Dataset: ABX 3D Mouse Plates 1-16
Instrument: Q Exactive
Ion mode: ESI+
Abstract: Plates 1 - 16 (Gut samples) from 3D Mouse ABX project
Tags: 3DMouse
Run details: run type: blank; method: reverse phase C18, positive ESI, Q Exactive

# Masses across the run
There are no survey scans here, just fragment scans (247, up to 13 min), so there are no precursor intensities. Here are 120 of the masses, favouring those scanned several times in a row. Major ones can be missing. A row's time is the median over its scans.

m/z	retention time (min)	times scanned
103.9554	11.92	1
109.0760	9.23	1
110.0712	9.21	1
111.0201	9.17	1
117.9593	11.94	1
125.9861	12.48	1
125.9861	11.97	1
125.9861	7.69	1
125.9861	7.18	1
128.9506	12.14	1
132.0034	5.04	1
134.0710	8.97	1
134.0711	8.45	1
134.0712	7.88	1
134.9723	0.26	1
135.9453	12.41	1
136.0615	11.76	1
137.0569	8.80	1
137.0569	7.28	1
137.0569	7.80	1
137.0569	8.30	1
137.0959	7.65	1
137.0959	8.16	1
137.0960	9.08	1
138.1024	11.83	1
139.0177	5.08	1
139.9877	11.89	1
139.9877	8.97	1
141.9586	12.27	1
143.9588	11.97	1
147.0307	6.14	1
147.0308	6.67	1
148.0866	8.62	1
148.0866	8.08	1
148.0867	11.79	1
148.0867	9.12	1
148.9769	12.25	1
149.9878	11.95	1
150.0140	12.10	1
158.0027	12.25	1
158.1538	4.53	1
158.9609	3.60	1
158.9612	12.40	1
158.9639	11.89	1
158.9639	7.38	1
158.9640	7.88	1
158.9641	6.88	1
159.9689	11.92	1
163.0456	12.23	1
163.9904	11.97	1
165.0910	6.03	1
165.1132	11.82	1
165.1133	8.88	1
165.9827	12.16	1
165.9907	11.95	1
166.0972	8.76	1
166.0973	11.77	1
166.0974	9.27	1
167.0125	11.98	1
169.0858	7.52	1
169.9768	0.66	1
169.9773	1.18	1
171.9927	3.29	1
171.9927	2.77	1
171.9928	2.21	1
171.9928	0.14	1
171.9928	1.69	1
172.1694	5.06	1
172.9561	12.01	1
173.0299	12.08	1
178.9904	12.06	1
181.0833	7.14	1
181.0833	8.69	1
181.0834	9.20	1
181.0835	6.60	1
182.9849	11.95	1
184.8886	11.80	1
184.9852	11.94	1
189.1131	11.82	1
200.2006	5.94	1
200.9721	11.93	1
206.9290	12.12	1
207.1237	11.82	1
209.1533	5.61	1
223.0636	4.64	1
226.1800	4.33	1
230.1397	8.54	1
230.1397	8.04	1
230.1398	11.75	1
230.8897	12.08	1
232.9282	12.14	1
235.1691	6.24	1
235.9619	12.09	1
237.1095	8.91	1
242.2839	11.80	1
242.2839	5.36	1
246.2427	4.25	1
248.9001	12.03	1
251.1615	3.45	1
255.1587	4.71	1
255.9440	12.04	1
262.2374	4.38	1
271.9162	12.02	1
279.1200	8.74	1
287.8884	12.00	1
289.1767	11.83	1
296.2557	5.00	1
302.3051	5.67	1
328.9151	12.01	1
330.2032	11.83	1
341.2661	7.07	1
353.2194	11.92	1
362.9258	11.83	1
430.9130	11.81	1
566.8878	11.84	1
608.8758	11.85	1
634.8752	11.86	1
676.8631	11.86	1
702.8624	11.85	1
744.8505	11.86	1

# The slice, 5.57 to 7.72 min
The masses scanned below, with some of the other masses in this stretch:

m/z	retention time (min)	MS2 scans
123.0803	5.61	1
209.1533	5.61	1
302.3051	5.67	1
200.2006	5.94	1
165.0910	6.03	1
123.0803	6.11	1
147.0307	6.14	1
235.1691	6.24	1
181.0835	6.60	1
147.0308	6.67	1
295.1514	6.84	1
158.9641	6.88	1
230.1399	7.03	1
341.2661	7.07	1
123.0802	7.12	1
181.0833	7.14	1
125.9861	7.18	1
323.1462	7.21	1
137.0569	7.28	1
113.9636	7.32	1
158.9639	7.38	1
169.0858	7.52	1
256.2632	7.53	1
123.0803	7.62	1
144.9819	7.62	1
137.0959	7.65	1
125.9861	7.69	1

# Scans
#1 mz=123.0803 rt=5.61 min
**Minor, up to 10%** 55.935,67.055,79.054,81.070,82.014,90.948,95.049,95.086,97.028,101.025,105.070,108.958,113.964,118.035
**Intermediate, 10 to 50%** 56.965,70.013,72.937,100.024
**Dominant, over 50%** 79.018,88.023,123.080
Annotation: Ion C8H11O+, likely [M+H]+ of C8H10O; structure open.

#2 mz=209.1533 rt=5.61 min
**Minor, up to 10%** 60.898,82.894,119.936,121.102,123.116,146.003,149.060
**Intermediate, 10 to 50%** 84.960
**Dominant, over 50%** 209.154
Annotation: Tentative composition C13H21O2+.

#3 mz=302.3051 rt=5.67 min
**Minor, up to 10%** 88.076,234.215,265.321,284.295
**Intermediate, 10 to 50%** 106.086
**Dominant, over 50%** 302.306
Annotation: Ion C18H40NO2+, likely [M+H]+ of C18H39NO2; structure open.
Ranked candidates: 2,2'-(Tetradecylimino)diethanol, CCCCCCCCCCCCCCN(CCO)CCO as [M+H]+ 0.42; stearic acid, CCCCCCCCCCCCCCCCCC(=O)O as [M+NH4]+ 0.17; none of these 0.41
Fragment ions: 302.306 = precursor; 284.295 = C18H38NO+ loss of H2O; 106.086 = C4H12NO2+; 88.076 = C4H10NO+

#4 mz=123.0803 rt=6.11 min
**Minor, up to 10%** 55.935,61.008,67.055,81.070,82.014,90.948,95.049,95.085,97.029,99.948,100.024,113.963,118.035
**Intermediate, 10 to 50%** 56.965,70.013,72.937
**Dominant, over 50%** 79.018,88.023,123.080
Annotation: Ion C8H11O+, likely [M+H]+ of C8H10O; structure open.

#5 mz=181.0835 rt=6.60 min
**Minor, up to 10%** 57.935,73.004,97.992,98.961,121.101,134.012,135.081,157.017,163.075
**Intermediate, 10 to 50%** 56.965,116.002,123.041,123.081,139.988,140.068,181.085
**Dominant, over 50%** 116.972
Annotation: Tentative composition C8H14NaO3+. This spectrum alone may not be enough to confirm it. Much of the strong signal is not assigned to this ion.

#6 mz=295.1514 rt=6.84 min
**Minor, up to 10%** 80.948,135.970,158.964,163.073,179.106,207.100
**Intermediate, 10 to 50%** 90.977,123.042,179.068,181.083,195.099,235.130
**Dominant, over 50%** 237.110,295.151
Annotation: Tentative composition C14H24NaO5+.
Fragment ions: 295.151 = precursor; 237.110 = C11H18NaO4+ loss of C3H6O; 235.130 = C12H20NaO3+ loss of C2H4O2; 195.099 = C9H16NaO3+; 181.083 = C8H14NaO3+; 179.068 = C8H12NaO3+; 163.073 = C8H12NaO2+; 123.042 = C5H8NaO2+

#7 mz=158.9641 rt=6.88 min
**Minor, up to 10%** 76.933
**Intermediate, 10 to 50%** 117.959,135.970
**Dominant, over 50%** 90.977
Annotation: Reads as salt cluster ion.

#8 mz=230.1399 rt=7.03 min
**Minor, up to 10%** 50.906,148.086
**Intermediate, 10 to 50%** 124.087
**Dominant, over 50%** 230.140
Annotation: Tentative composition C12H16N5+. This ion alone may not settle the call.
Fragment ions: 230.140 = precursor; 148.086 = C8H10N3+ loss of C4H6N2; 124.087 = C6H10N3+

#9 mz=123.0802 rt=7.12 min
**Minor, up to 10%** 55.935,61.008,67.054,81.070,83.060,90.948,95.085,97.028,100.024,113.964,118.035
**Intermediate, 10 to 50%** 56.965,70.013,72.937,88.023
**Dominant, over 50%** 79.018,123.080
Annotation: Ion C8H11O+, likely [M+H]+ of C8H10O; structure open.

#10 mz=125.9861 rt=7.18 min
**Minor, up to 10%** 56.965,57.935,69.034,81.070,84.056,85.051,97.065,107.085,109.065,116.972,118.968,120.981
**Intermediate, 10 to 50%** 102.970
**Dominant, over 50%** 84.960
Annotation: Reads as calcium adduct ion (CaC3H4NO2+).

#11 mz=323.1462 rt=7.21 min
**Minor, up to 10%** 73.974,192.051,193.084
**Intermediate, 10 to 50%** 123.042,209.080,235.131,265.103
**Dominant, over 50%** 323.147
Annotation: Ion C15H24NaO6+, likely [M+Na]+ of C15H24O6; structure open.
Fragment ions: 323.147 = precursor; 235.131 = C12H20NaO3+ loss of C3H4O3; 209.080 = C9H14NaO4+; 193.084 = C9H14NaO3+; 123.042 = C5H8NaO2+

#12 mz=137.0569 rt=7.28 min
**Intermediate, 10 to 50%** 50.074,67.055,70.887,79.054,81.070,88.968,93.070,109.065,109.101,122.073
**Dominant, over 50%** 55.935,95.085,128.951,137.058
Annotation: Unassigned.

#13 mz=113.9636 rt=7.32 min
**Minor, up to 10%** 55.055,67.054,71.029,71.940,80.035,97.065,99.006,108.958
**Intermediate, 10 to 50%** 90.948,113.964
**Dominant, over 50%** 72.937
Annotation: Reads as iron adduct ion (FeC2H4NO+).

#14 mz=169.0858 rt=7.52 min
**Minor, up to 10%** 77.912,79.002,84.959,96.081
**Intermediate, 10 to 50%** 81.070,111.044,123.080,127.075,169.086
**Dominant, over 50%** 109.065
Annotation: Ion C9H13O3+, likely [M+H]+ of C9H12O3; structure open.
Ranked candidates for C9H12O3 [M+H]+: 3-methyl-2-(3-oxobutyl)-2H-furan-5-one, CC(=O)CCC1OC(=O)C=C1C 0.18; 3,5-dimethyl-5-(2-oxopropyl)furan-2-one, CC(=O)CC1(C)C=C(C)C(=O)O1 0.14; CC(=O)CCC1=C(C)COC1=O (in silico) 0.07; CC(=O)CC1OC(=O)C(C)=C1C (in silico) 0.03; none of these 0.58
Fragment ions: 169.086 = precursor; 127.075 = C7H11O2+ loss of C2H2O; 123.080 = C8H11O+ loss of CH2O2; 111.044 = C6H7O2+ loss of C3H6O; 109.065 = C7H9O+ loss of C2H4O2; 81.070 = C6H9+ loss of C3H4O3

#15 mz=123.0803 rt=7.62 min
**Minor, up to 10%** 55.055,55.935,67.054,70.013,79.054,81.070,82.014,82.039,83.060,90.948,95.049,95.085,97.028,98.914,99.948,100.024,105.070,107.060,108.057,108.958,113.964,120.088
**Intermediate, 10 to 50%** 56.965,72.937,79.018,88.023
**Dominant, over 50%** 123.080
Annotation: Ion C8H11O+, likely [M+H]+ of C8H10O; structure open.

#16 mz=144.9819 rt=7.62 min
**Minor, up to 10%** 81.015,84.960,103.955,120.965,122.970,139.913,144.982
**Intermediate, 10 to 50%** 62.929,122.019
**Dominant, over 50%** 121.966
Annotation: Reads as inorganic or metal-containing ion.

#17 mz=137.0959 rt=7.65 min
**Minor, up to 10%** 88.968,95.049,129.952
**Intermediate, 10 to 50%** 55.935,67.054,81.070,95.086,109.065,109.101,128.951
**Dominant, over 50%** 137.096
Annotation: Composition C9H13O+; not identified further.
Fragment ions: 137.096 = precursor; 109.101 = C8H13+ loss of CO; 109.065 = C7H9O+ loss of C2H4; 95.086 = C7H11+ loss of C2H2O; 95.049 = C6H7O+ loss of C3H6; 81.070 = C6H9+ loss of C3H4O; 67.054 = C5H7+ loss of C4H6O

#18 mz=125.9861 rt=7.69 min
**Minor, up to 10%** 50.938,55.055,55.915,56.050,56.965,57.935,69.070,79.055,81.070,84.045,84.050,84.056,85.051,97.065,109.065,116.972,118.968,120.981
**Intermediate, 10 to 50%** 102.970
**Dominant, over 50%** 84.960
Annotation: Reads as calcium adduct ion (CaC3H4NO2+).

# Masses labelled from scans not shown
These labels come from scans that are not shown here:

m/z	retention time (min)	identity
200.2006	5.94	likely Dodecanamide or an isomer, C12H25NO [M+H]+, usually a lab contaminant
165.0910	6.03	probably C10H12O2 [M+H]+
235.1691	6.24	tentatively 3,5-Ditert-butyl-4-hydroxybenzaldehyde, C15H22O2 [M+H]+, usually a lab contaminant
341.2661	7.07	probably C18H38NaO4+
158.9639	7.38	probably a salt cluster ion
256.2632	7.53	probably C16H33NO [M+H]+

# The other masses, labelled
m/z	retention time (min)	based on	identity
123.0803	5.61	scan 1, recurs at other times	probably C8H10O [M+H]+ (perhaps background, or a peak's tail)
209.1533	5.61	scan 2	tentatively C13H21O2+
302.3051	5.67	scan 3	probably C18H39NO2 [M+H]+
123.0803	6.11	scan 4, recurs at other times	probably C8H10O [M+H]+ (perhaps background, or a peak's tail)
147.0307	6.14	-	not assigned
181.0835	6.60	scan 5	tentatively C8H14NaO3+ (the spectrum may be mixed)
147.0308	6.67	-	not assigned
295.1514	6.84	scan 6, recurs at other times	tentatively C14H24NaO5+ (perhaps background, or a peak's tail)
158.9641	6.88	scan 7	probably a salt cluster ion
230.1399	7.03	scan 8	tentatively C12H16N5+
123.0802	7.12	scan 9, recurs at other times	probably C8H10O [M+H]+ (perhaps background, or a peak's tail)
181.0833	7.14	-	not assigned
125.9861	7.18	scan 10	probably a calcium adduct ion
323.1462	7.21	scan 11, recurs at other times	probably C15H24O6 [M+Na]+ (perhaps background, or a peak's tail)
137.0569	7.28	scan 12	not assigned
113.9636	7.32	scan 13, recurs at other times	probably an iron adduct ion (perhaps background, or a peak's tail)
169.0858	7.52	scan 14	probably C9H12O3 [M+H]+
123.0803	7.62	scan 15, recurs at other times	probably C8H10O [M+H]+ (perhaps background, or a peak's tail)
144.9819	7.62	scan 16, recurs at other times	probably an inorganic or metal-containing ion (perhaps background, or a peak's tail)
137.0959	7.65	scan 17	C9H13O+
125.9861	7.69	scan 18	probably a calcium adduct ion